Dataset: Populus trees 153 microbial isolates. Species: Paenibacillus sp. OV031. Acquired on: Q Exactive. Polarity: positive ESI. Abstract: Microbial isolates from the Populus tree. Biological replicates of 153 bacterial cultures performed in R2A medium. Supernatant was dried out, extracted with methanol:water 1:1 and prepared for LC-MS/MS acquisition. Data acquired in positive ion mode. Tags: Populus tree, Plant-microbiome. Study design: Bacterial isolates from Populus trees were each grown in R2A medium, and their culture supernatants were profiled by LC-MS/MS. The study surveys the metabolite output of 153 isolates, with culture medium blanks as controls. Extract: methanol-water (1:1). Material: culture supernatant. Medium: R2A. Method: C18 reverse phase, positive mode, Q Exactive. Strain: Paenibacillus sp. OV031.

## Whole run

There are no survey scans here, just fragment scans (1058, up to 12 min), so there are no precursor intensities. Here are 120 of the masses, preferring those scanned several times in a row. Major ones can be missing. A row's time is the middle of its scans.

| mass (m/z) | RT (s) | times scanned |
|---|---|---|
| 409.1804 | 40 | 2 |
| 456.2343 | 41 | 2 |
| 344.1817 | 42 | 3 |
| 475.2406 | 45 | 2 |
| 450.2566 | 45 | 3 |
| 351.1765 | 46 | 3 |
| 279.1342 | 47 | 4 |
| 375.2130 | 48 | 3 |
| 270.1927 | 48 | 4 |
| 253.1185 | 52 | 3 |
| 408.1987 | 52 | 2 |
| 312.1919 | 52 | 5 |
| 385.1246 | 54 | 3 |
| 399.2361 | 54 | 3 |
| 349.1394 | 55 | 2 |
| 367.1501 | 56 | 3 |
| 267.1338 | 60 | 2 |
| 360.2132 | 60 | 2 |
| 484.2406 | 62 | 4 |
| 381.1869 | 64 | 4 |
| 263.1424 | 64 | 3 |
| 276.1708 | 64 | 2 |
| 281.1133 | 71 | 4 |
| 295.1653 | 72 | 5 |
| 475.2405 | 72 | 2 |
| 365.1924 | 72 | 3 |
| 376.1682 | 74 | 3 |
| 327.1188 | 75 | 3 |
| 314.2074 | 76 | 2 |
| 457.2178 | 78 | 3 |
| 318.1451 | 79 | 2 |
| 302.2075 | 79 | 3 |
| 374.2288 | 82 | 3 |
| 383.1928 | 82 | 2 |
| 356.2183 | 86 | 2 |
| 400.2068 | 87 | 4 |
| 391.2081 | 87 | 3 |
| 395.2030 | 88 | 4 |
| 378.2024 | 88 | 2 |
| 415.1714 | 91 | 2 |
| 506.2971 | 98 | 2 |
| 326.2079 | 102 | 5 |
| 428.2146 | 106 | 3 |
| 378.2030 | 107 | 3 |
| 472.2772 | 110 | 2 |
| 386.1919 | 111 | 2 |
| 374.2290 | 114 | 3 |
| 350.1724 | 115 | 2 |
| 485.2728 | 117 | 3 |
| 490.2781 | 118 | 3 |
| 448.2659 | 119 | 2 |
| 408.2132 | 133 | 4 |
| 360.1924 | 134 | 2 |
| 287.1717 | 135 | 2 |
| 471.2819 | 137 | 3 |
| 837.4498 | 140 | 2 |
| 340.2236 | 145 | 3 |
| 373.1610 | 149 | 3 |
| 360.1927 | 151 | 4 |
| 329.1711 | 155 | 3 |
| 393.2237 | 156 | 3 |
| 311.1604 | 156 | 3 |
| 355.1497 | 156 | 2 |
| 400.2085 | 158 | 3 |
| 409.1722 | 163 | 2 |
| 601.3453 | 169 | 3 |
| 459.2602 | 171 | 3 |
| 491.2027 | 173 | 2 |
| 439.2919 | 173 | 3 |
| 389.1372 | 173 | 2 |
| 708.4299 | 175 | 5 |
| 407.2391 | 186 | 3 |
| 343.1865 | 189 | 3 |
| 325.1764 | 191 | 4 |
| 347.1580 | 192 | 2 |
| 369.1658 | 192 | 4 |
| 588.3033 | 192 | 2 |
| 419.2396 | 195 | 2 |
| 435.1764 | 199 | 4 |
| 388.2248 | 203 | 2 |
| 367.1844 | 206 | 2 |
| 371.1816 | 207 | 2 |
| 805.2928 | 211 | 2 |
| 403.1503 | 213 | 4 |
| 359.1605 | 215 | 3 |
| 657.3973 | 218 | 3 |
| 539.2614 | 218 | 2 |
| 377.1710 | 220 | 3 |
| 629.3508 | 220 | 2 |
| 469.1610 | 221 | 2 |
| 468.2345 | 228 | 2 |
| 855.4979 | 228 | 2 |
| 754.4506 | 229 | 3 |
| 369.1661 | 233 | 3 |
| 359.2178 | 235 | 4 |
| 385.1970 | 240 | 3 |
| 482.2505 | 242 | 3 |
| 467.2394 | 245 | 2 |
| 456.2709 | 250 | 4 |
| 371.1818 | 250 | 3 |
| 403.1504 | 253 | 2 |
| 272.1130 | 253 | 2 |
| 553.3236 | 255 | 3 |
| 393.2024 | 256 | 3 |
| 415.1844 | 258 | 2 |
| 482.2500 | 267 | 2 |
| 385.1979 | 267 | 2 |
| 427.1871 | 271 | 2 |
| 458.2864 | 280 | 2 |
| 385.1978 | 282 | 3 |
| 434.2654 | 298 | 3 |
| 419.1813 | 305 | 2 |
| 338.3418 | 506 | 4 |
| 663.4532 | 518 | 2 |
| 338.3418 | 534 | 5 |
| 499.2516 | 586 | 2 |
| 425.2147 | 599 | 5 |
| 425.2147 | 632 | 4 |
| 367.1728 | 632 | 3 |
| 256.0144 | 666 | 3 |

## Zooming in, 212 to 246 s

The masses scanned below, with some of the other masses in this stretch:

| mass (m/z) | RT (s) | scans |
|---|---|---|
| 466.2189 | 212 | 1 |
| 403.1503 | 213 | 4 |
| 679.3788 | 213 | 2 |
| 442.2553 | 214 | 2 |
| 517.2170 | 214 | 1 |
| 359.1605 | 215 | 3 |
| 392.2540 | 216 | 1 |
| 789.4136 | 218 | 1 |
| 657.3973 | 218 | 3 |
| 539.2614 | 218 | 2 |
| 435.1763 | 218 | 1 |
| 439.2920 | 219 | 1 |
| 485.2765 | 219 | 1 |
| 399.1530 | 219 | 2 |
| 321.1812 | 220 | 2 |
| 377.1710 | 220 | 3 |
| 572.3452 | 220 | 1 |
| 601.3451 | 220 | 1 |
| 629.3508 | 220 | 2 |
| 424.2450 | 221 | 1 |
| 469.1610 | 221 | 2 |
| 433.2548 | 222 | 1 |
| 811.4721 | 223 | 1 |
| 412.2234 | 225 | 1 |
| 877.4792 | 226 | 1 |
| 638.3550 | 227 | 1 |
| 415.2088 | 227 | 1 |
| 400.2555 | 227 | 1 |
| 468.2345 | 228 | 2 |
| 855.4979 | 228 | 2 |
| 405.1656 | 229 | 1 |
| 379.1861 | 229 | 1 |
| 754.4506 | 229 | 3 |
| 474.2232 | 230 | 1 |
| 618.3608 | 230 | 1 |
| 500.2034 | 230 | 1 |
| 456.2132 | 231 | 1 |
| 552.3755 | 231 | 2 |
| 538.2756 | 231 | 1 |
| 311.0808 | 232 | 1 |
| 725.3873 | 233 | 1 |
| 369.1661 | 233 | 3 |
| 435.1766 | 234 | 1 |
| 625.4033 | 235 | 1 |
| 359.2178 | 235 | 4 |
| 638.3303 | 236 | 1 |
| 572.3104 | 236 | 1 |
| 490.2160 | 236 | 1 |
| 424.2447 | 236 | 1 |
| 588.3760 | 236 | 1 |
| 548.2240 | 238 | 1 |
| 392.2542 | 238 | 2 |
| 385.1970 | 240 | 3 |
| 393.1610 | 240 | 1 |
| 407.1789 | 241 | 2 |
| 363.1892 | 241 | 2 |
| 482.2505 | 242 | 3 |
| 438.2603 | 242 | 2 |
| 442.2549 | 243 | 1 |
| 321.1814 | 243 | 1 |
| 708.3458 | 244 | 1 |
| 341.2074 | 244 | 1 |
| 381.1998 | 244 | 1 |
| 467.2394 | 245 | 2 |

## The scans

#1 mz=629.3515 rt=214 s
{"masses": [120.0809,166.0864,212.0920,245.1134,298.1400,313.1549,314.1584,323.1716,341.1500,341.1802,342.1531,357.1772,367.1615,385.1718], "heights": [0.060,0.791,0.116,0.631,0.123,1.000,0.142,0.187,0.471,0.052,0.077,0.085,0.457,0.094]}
Not annotated.

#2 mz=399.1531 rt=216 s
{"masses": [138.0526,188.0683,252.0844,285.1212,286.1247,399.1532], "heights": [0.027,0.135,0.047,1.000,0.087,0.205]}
Likely formula C19H24N2O6 ([M+Na]+, ion C19H24N2NaO6+). (p = 0.98).
Fragment ions:
  399.1532 C19H24N2NaO6+ precursor
  285.1212 C14H18N2NaO3+
  252.0844 C10H15NNaO5+
  188.0683 C9H11NNaO2+

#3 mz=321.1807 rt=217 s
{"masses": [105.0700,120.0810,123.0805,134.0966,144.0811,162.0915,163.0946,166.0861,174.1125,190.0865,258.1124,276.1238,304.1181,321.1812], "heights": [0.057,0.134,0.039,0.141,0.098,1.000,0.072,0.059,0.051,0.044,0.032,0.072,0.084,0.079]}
Likely formula C17H24N2O4 ([M+H]+, ion C17H25N2O4+). (p = 0.92).
Fragment ions:
  321.1812 C17H25N2O4+ precursor
  276.1238 C15H18NO4+ loss of C2H7N
  190.0865 C11H12NO2+
  174.1125 C8H16NO3+
  166.0861 C9H12NO2+
  162.0915 C10H12NO+
  144.0811 C10H10N+
  134.0966 C9H12N+
  105.0700 C8H9+

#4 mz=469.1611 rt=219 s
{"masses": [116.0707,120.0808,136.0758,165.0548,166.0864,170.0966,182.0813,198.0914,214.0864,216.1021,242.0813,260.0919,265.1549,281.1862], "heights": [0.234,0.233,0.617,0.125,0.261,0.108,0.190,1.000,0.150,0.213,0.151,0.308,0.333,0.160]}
Best ion formula, uncertain: C24H25N2O8+. (p = 0.64).
Fragment ions:
  260.0919 C14H14NO4+
  242.0813 C14H12NO3+
  216.1021 C13H14NO2+
  214.0864 C13H12NO2+
  198.0914 C13H12NO+
  182.0813 C9H12NO3+
  170.0966 C12H12N+
  166.0864 C9H12NO2+
  165.0548 C9H9O3+
  136.0758 C8H10NO+
  116.0707 C5H10NO2+

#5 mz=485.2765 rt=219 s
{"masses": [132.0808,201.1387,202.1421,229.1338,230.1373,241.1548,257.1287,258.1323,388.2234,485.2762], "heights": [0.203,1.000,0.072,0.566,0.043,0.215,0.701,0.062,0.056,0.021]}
Likely formula C26H36N4O5 ([M+H]+, ion C26H37N4O5+). (p = 0.95).
Fragment ions:
  485.2762 C26H37N4O5+ precursor
  388.2234 C21H30N3O4+ loss of C5H7NO
  257.1287 C15H17N2O2+
  241.1548 C12H21N2O3+
  229.1338 C14H17N2O+
  201.1387 C13H17N2+
  132.0808 C9H10N+

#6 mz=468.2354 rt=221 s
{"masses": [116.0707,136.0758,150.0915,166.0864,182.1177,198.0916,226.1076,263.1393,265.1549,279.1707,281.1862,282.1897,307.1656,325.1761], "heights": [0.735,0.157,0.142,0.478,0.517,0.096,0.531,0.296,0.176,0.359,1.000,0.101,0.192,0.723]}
Best ion formula, uncertain: C22H34N3O8+. A better scan would help confirm this. (p = 0.79).
Fragment ions:
  325.1761 C16H25N2O5+
  307.1656 C16H23N2O4+
  281.1862 C15H25N2O3+
  279.1707 C15H23N2O3+
  265.1549 C14H21N2O3+
  263.1393 C14H19N2O3+
  226.1076 C11H16NO4+
  198.0916 C13H12NO+
  182.1177 C10H16NO2+
  166.0864 C9H12NO2+
  150.0915 C9H12NO+
  136.0758 C8H10NO+
  116.0707 C5H10NO2+

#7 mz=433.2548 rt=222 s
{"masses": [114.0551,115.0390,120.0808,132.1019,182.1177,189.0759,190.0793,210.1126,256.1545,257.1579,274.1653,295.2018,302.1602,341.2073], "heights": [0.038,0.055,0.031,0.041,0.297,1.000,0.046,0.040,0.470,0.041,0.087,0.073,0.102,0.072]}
Likely formula C20H36N2O8 ([M+H]+, ion C20H37N2O8+). (p = 0.92).
Fragment ions:
  341.2073 C17H29N2O5+ loss of C3H8O3
  302.1602 C14H24NO6+
  295.2018 C16H27N2O3+
  274.1653 C13H24NO5+
  256.1545 C13H22NO4+
  210.1126 C11H16NO3+
  189.0759 C8H13O5+
  182.1177 C10H16NO2+
  132.1019 C6H14NO2+
  115.0390 C5H7O3+

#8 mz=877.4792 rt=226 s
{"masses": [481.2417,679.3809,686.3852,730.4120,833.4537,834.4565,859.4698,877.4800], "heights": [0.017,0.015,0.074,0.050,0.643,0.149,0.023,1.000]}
Likely formula C43H66N8O10 ([M+Na]+, ion C43H66N8NaO10+). (p = 0.96)

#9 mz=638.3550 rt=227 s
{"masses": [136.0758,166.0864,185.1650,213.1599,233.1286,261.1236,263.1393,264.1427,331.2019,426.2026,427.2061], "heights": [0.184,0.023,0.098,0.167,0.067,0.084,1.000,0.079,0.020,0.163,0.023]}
Likely formula C34H47N5O7 ([M+H]+, ion C34H48N5O7+). (p = 0.92). Likely class: Polypeptides.
Fragment ions:
  426.2026 C23H28N3O5+
  263.1393 C14H19N2O3+
  261.1236 C14H17N2O3+
  233.1286 C13H17N2O2+
  213.1599 C11H21N2O2+
  185.1650 C10H21N2O+
  136.0758 C8H10NO+

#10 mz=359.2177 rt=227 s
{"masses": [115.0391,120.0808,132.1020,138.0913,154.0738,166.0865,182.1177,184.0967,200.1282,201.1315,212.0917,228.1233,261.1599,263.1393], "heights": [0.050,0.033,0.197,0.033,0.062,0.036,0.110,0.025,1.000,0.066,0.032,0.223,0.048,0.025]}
Likely formula C17H30N2O6 ([M+H]+, ion C17H31N2O6+). (p = 0.99). Likely class: Carboxylic acids and derivatives.
Fragment ions:
  261.1599 C15H21N2O2+
  228.1233 C11H18NO4+
  200.1282 C10H18NO3+
  182.1177 C10H16NO2+
  132.1020 C6H14NO2+
  115.0391 C5H7O3+

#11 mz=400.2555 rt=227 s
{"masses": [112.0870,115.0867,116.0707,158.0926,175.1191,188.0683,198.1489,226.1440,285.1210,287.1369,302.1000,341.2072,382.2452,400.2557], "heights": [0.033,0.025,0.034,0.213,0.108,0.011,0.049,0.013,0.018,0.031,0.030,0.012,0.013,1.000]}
Likely formula C18H33N5O5 ([M+H]+, ion C18H34N5O5+). (p = 0.85).
Fragment ions:
  400.2557 C18H34N5O5+ precursor
  382.2452 C18H32N5O4+ loss of H2O
  341.2072 C17H29N2O5+ loss of CH5N3
  226.1440 C12H20NO3+
  198.1489 C11H20NO2+
  175.1191 C6H15N4O2+
  158.0926 C6H12N3O2+
  116.0707 C5H10NO2+
  115.0867 C5H11N2O+
  112.0870 C5H10N3+

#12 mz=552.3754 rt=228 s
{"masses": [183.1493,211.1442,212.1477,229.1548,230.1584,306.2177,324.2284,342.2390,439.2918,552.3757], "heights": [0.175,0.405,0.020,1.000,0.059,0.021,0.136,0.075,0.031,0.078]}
Likely formula C28H49N5O6 ([M+H]+, ion C28H50N5O6+). (p = 0.98).
Structure candidates for C28H49N5O6 [M+H]+, most likely first:
  0.33 CC(C)CC(N)C(=O)N1CCCC1C(=O)NC(CC(C)C)C(=O)N1CCCC1C(=O)NC(CC(C)C)C(=O)O
  0.10 CCC(C)C(N)C(=O)N1CCCC1C(=O)NC(C(=O)N1CCCC1C(=O)NC(C(=O)O)C(C)CC)C(C)CC (in silico)
  0.57 other
Fragment ions:
  552.3757 C28H50N5O6+ precursor
  342.2390 C17H32N3O4+
  324.2284 C17H30N3O3+
  229.1548 C11H21N2O3+
  211.1442 C11H19N2O2+
  183.1493 C10H19N2O+

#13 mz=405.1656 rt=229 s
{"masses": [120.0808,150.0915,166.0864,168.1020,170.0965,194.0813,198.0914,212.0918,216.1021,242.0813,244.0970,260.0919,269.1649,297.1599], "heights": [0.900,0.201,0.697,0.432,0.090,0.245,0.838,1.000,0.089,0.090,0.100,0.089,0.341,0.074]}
Likely formula C20H24N2O7 ([M+H]+, ion C20H25N2O7+). (p = 0.87). Likely class: Carboxylic acids and derivatives.
Fragment ions:
  297.1599 C18H21N2O2+
  269.1649 C17H21N2O+
  260.0919 C14H14NO4+
  244.0970 C14H14NO3+
  242.0813 C14H12NO3+
  216.1021 C13H14NO2+
  212.0918 C10H14NO4+
  198.0914 C13H12NO+
  194.0813 C10H12NO3+
  170.0965 C12H12N+
  168.1020 C9H14NO2+
  166.0864 C9H12NO2+
  150.0915 C9H12NO+

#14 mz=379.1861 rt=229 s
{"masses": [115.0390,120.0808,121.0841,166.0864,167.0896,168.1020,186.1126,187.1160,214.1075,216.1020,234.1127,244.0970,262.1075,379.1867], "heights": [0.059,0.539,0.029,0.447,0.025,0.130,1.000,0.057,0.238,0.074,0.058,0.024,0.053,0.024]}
Likely formula C19H26N2O6 ([M+H]+, ion C19H27N2O6+). (p = 1.00).
Fragment ions:
  379.1867 C19H27N2O6+ precursor
  262.1075 C14H16NO4+
  234.1127 C13H16NO3+
  216.1020 C13H14NO2+
  214.1075 C10H16NO4+
  186.1126 C9H16NO3+
  168.1020 C9H14NO2+
  166.0864 C9H12NO2+
  115.0390 C5H7O3+

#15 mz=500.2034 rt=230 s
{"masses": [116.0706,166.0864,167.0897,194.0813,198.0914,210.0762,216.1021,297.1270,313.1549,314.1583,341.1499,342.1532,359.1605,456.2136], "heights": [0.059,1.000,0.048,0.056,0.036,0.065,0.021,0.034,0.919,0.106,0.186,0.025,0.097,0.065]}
Formula candidates: C25H30N3O8+ 0.41. Fragments with one fitting formula: 116.0706 C5H10NO2+.

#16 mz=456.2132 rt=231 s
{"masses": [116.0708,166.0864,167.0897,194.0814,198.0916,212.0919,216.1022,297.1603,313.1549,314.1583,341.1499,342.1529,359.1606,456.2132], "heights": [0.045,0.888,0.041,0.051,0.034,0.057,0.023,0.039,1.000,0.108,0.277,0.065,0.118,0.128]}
Best ion formula, uncertain: C19H35N3NaO6S+. This ion alone may not settle the call. (p = 0.62).
Fragment ions:
  456.2132 C19H35N3NaO6S+ precursor
  359.1606 C14H28N2NaO5S+ loss of C5H7NO
  341.1499 C14H26N2NaO4S+
  313.1549 C13H26N2NaO3S+
  212.0919 C10H14NO4+
  194.0814 C10H12NO3+
  166.0864 C9H12NO2+
  116.0708 C5H10NO2+

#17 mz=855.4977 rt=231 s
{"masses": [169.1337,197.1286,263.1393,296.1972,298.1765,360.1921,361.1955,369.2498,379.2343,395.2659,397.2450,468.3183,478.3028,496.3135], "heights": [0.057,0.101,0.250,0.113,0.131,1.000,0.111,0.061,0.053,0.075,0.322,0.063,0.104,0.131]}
Elutes with scan 8, and the two masses fit one molecule, C43H66N8O10, as [M+Na]+ there and [M+H]+ here. Tentatively CC(C)C(NC(=O)C(NC(=O)C1CCCN1C(=O)C(N)C(C)O)C(C)C)C(=O)NC(C(=O)N1CCCC1C(=O)N1CCCC1C(=O)NC(Cc1ccccc1)C(=O)O)C(C)C or a related isomer (C43H66N8O10, [M+H]+). (p = 0.63).
Fragment ions:
  298.1765 C14H24N3O4+
  296.1972 C15H26N3O3+
  263.1393 C14H19N2O3+
  197.1286 C10H17N2O2+
  169.1337 C9H17N2O+

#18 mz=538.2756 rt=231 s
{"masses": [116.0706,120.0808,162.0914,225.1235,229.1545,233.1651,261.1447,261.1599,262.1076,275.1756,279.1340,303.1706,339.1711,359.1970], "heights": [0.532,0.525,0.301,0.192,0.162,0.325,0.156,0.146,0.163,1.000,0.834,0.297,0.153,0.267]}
Likely formula C26H39N3O9 ([M+H]+, ion C26H40N3O9+). (p = 0.95).
Fragment ions:
  359.1970 C20H27N2O4+
  303.1706 C17H23N2O3+
  279.1340 C14H19N2O4+
  275.1756 C16H23N2O2+
  262.1076 C14H16NO4+
  261.1599 C15H21N2O2+
  261.1447 C11H21N2O5+
  233.1651 C14H21N2O+
  229.1545 C11H21N2O3+
  225.1235 C11H17N2O3+
  162.0914 C10H12NO+
  116.0706 C5H10NO2+

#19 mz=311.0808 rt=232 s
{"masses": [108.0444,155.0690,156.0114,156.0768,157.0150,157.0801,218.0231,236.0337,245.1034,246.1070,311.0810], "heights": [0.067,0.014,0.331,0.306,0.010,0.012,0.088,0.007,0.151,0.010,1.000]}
Neutral formula C12H14N4O4S ([M+H]+); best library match Sulfadimethoxine, SMILES COc1cc(NS(=O)(=O)c2ccc(N)cc2)nc(OC)n1.
Fragment ions:
  311.0810 C12H15N4O4S+ precursor
  245.1034 C12H13N4O2+ loss of H2O2S
  218.0231 C6H8N3O4S+ (piece *S(=O)(=O)Nc1cc(OC)nc(OC)n1)
  156.0768 C6H10N3O2+ (piece *Nc1cc(OC)nc(OC)n1)
  156.0114 C6H6NO2S+ (piece *S(=O)(=O)c1ccc(N)cc1)
  108.0444 C6H6NO+

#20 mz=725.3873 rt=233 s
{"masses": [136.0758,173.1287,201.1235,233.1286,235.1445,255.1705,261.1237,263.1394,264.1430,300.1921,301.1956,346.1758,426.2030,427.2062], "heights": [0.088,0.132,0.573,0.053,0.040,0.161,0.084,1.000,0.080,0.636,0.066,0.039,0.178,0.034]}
Likely formula C37H52N6O9 ([M+H]+, ion C37H53N6O9+). (p = 0.98).
Structure candidates for C37H52N6O9 [M+H]+, most likely first:
  0.10 CC(C)CC(NC(=O)C(N)CO)C(=O)NC(C(=O)NC(Cc1ccc(O)cc1)C(=O)N1CCCC1C(=O)NC(Cc1ccccc1)C(=O)O)C(C)C (in silico)
  0.90 other
Fragment ions:
  426.2030 C23H28N3O5+
  300.1921 C14H26N3O4+
  263.1394 C14H19N2O3+
  261.1237 C14H17N2O3+
  255.1705 C13H23N2O3+
  235.1445 C13H19N2O2+
  233.1286 C13H17N2O2+
  201.1235 C9H17N2O3+
  173.1287 C8H17N2O2+
  136.0758 C8H10NO+

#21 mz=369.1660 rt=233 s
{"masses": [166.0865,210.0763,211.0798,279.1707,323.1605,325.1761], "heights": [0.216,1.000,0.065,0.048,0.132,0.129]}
Likely formula C17H24N2O7 ([M+H]+, ion C17H25N2O7+). (p = 0.89). Likely class: Carboxylic acids and derivatives.
Fragment ions:
  325.1761 C16H25N2O5+ loss of CO2
  323.1605 C16H23N2O5+ loss of CH2O2
  279.1707 C15H23N2O3+ loss of C2H2O4
  210.0763 C10H12NO4+
  166.0865 C9H12NO2+

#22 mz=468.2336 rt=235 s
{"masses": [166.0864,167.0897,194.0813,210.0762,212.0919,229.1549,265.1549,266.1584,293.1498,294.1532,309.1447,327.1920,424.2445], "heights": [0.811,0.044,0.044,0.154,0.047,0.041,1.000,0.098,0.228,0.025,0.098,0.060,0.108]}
Likely formula C22H33N3O8 ([M+H]+, ion C22H34N3O8+). A better scan would help confirm this. (p = 0.74).
Fragment ions:
  424.2445 C21H34N3O6+ loss of CO2
  327.1920 C16H27N2O5+
  309.1447 C15H21N2O5+
  293.1498 C15H21N2O4+
  265.1549 C14H21N2O3+
  229.1549 C11H21N2O3+
  212.0919 C10H14NO4+
  210.0762 C10H12NO4+
  194.0813 C10H12NO3+
  166.0864 C9H12NO2+

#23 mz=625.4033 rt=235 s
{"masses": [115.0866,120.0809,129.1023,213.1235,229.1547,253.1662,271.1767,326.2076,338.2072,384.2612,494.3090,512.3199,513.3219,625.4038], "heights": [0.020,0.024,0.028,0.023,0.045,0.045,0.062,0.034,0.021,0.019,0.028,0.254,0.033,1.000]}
Best ion formula, uncertain: C29H53N8O7+. (p = 0.61).
Fragment ions:
  625.4038 C29H53N8O7+ precursor
  512.3199 C23H42N7O6+
  494.3090 C23H40N7O5+
  384.2612 C18H34N5O4+
  338.2072 C17H28N3O4+
  326.2076 C16H28N3O4+
  271.1767 C12H23N4O3+
  253.1662 C12H21N4O2+
  229.1547 C11H21N2O3+
  213.1235 C10H17N2O3+
  115.0866 C5H11N2O+

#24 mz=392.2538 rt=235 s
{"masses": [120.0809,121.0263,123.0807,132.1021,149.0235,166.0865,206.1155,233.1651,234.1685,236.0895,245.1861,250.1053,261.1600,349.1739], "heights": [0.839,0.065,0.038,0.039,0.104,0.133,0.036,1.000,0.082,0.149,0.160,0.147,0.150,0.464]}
Tentatively Phe-Leu-Leu, CC(C)CC(NC(=O)C(CC(C)C)NC(=O)C(N)Cc1ccccc1)C(=O)O or a related isomer (C21H33N3O4, [M+H]+). (p = 0.52).
Structure candidates for C21H33N3O4 [M+H]+, most likely first:
  0.34 Phe-Leu-Leu, CC(C)CC(NC(=O)C(CC(C)C)NC(=O)C(N)Cc1ccccc1)C(=O)O
  0.14 Phe-Leu-Ile, CCC(C)C(NC(=O)C(CC(C)C)NC(=O)C(N)Cc1ccccc1)C(=O)O
  0.08 Phe-Ile-Leu, CCC(C)C(NC(=O)C(N)Cc1ccccc1)C(=O)NC(CC(C)C)C(=O)O
  0.05 Phe-Ile-Ile, CCC(C)C(NC(=O)C(NC(=O)C(N)Cc1ccccc1)C(C)CC)C(=O)O
  0.39 other
Fragment ions:
  261.1600 C15H21N2O2+
  245.1861 C12H25N2O3+
  233.1651 C14H21N2O+
  166.0865 C9H12NO2+
  149.0235 C8H5O3+

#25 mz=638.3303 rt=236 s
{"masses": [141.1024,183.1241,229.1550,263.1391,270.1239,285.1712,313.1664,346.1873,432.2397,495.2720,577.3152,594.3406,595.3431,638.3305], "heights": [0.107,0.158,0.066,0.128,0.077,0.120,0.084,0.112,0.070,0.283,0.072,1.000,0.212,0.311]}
Best ion formula, uncertain: C32H44N7O7+. (p = 0.69).
Fragment ions:
  638.3305 C32H44N7O7+ precursor
  594.3406 C31H44N7O5+ loss of CO2
  577.3152 C31H41N6O5+ loss of CH3NO2
  495.2720 C26H35N6O4+
  313.1664 C17H21N4O2+
  285.1712 C16H21N4O+
  270.1239 C15H16N3O2+
  263.1391 C14H19N2O3+
  229.1550 C11H21N2O3+
  183.1241 C8H15N4O+
  141.1024 C7H13N2O+

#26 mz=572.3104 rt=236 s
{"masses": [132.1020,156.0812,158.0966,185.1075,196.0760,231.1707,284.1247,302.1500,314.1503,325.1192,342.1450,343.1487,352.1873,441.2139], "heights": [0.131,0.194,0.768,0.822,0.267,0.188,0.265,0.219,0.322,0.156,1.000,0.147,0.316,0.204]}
Likely formula C29H41N5O7 ([M+H]+, ion C29H42N5O7+). (p = 0.94).
Fragment ions:
  441.2139 C23H29N4O5+
  352.1873 C17H26N3O5+
  342.1450 C18H20N3O4+
  325.1192 C18H17N2O4+
  314.1503 C17H20N3O3+
  302.1500 C16H20N3O3+
  284.1247 C12H18N3O5+
  231.1707 C11H23N2O3+
  196.0760 C13H10NO+
  185.1075 C12H13N2+
  158.0966 C11H12N+
  156.0812 C11H10N+
  132.1020 C6H14NO2+

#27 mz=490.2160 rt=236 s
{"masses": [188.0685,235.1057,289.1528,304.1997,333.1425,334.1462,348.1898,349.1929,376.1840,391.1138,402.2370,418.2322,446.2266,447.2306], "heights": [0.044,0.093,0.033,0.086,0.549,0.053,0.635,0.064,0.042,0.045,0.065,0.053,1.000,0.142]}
Best ion formula, uncertain: C22H33N3NaO8+. This ion alone may not settle the call. (p = 0.79).
Fragment ions:
  446.2266 C21H33N3NaO6+ loss of CO2
  418.2322 C20H33N3NaO5+ loss of C2O3
  402.2370 C20H33N3NaO4+ loss of C2O4
  376.1840 C17H27N3NaO5+
  348.1898 C16H27N3NaO4+
  333.1425 C15H22N2NaO5+
  304.1997 C15H27N3NaO2+
  235.1057 C10H16N2NaO3+
  188.0685 C9H11NNaO2+

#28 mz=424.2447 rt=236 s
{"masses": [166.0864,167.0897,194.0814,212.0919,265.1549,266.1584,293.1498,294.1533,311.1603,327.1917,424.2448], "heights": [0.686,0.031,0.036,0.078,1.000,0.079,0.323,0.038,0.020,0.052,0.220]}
Likely formula C21H33N3O6 ([M+H]+, ion C21H34N3O6+). (p = 0.79).
Fragment ions:
  424.2448 C21H34N3O6+ precursor
  327.1917 C16H27N2O5+ loss of C5H7NO
  293.1498 C15H21N2O4+
  265.1549 C14H21N2O3+
  212.0919 C10H14NO4+
  166.0864 C9H12NO2+

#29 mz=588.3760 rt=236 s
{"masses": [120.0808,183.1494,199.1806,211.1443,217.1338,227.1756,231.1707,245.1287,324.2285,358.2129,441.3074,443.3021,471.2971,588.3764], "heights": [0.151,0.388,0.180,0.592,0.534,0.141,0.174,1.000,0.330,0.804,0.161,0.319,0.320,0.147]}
Likely formula C31H49N5O6 ([M+H]+, ion C31H50N5O6+). (p = 1.00).
Structure candidates for C31H49N5O6 [M+H]+, most likely first:
  0.15 CCC(C)C(NC(=O)C(NC(=O)C1CCCN1C(=O)C(N)Cc1ccccc1)C(C)CC)C(=O)NC(C(=O)O)C(C)C
  0.04 CCC(C)C(NC(=O)C1CCCN1C(=O)C(N)Cc1ccccc1)C(=O)NC(CC(C)C)C(=O)NC(C(=O)O)C(C)C
  0.81 other
Fragment ions:
  588.3764 C31H50N5O6+ precursor
  471.2971 C26H39N4O4+
  443.3021 C25H39N4O3+
  441.3074 C22H41N4O5+
  358.2129 C20H28N3O3+
  324.2285 C17H30N3O3+
  245.1287 C14H17N2O2+
  231.1707 C11H23N2O3+
  227.1756 C12H23N2O2+
  217.1338 C13H17N2O+
  211.1443 C11H19N2O2+
  199.1806 C11H23N2O+
  183.1494 C10H19N2O+

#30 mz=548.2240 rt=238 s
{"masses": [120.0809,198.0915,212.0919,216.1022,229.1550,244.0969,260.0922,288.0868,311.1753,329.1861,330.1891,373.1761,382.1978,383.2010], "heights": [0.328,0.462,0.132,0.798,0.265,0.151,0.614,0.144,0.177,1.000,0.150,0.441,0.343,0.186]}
Formula candidates: C26H34N3O10+ 0.27.

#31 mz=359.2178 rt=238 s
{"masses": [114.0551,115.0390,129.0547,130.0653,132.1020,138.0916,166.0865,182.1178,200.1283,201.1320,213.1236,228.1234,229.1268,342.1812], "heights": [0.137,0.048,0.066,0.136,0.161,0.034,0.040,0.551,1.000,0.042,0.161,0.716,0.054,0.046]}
Likely formula C17H30N2O6 ([M+H]+, ion C17H31N2O6+). (p = 0.97).
Fragment ions:
  228.1234 C11H18NO4+
  213.1236 C10H17N2O3+
  200.1283 C10H18NO3+
  182.1178 C10H16NO2+
  132.1020 C6H14NO2+
  130.0653 C9H8N+
  129.0547 C6H9O3+
  115.0390 C5H7O3+
  114.0551 C5H8NO2+

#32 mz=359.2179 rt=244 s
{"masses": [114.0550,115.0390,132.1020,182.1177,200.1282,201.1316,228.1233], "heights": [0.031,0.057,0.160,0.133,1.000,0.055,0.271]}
Likely formula C17H30N2O6 ([M+H]+, ion C17H31N2O6+). (p = 1.00).
Fragment ions:
  228.1233 C11H18NO4+
  200.1282 C10H18NO3+
  182.1177 C10H16NO2+
  132.1020 C6H14NO2+
  115.0390 C5H7O3+

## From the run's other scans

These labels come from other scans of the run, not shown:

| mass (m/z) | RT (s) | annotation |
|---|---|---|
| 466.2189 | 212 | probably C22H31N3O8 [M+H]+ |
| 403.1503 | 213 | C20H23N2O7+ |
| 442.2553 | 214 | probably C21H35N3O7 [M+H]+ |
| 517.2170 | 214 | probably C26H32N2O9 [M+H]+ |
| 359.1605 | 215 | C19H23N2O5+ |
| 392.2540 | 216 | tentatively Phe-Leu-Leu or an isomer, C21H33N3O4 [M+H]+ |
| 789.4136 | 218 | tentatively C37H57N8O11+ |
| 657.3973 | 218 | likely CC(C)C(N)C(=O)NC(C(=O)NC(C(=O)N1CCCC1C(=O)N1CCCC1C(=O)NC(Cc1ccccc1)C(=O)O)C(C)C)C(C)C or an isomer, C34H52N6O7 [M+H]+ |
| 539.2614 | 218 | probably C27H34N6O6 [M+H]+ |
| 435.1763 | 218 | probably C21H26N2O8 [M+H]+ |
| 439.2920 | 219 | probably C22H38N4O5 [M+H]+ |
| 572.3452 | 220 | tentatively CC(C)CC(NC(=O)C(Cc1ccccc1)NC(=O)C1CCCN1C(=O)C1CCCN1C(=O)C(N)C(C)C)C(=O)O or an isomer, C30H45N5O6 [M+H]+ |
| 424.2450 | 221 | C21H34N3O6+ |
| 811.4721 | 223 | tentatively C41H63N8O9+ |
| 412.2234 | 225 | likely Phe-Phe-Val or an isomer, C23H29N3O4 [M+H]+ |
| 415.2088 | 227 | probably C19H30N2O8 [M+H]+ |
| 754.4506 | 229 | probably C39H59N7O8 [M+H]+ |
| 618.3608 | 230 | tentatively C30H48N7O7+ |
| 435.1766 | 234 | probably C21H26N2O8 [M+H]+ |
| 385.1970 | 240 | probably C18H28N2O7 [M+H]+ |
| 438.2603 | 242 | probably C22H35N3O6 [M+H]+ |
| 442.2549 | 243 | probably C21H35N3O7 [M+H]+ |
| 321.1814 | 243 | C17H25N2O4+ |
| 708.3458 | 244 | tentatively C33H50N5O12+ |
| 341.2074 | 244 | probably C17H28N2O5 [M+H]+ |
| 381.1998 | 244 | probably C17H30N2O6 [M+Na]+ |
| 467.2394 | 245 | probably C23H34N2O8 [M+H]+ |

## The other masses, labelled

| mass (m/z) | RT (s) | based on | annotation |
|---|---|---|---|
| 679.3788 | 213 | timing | probably [M+Na]+ of the molecule that gives 657.3973 (C34H52N6O7) |
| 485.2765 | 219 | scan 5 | probably C26H36N4O5 [M+H]+ |
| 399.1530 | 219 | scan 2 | probably C19H24N2O6 [M+Na]+ |
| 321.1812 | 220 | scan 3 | probably C17H24N2O4 [M+H]+ |
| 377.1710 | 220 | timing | probably [M+H]+ of the molecule that gives 399.1530 (C19H24N2O6) |
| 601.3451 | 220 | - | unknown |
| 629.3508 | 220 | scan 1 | unknown |
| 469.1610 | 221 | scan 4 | tentatively C24H25N2O8+ |
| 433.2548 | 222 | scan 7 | probably C20H36N2O8 [M+H]+ |
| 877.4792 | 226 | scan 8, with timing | probably [M+Na]+ of the molecule that gives 855.4979 (C43H66N8O10) |
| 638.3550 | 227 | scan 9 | probably C34H47N5O7 [M+H]+ |
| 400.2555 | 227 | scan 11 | probably C18H33N5O5 [M+H]+ |
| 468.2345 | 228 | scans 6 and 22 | probably C22H33N3O8 [M+H]+ |
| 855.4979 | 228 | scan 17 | tentatively CC(C)C(NC(=O)C(NC(=O)C1CCCN1C(=O)C(N)C(C)O)C(C)C)C(=O)NC(C(=O)N1CCCC1C(=O)N1CCCC1C(=O)NC(Cc1ccccc1)C(=O)O)C(C)C or an isomer, C43H66N8O10 [M+H]+ |
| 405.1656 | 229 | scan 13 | probably C20H24N2O7 [M+H]+ |
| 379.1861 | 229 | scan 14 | probably C19H26N2O6 [M+H]+ |
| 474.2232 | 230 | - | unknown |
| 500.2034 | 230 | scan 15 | unknown |
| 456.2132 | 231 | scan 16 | tentatively C19H35N3NaO6S+ |
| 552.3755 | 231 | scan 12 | probably C28H49N5O6 [M+H]+ |
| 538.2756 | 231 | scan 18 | probably C26H39N3O9 [M+H]+ |
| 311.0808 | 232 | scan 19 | putatively Sulfadimethoxine, C12H14N4O4S [M+H]+, often an added standard |
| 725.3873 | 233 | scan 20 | probably C37H52N6O9 [M+H]+ |
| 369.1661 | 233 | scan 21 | probably C17H24N2O7 [M+H]+ |
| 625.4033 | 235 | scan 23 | tentatively C29H53N8O7+ |
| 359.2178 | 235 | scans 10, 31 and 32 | probably C17H30N2O6 [M+H]+ |
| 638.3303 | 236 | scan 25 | tentatively C32H44N7O7+ |
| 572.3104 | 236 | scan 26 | probably C29H41N5O7 [M+H]+ |
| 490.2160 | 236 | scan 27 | tentatively C22H33N3NaO8+ |
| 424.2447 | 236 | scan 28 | probably C21H33N3O6 [M+H]+ |
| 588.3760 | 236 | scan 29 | probably C31H49N5O6 [M+H]+ |
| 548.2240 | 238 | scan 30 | unknown |
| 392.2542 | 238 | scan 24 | tentatively Phe-Leu-Leu or an isomer, C21H33N3O4 [M+H]+ |
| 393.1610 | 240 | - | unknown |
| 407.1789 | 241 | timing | probably [M+Na]+ of the molecule that gives 385.1970 (C18H28N2O7) |
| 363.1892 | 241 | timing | probably [M+Na]+ of the molecule that gives 341.2074 (C17H28N2O5) |
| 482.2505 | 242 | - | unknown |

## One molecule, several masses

- At 218 s, 2 masses probably come from one molecule, likely CC(C)C(N)C(=O)NC(C(=O)NC(C(=O)N1CCCC1C(=O)N1CCCC1C(=O)NC(Cc1ccccc1)C(=O)O)C(C)C)C(C)C or an isomer (C34H52N6O7): 657.3973 [M+H]+ and 679.3788 [M+Na]+.
- At 219 s, 2 masses probably come from one molecule, C19H24N2O6: 399.1530 [M+Na]+ and 377.1710 [M+H]+.
- At 228 s, 2 masses probably come from one molecule, tentatively CC(C)C(NC(=O)C(NC(=O)C1CCCN1C(=O)C(N)C(C)O)C(C)C)C(=O)NC(C(=O)N1CCCC1C(=O)N1CCCC1C(=O)NC(Cc1ccccc1)C(=O)O)C(C)C or an isomer (C43H66N8O10): 855.4979 [M+H]+ and 877.4792 [M+Na]+.
- At 240 s, 2 masses probably come from one molecule, C18H28N2O7: 385.1970 [M+H]+ and 407.1789 [M+Na]+.
- At 244 s, 2 masses probably come from one molecule, C17H28N2O5: 341.2074 [M+H]+ and 363.1892 [M+Na]+.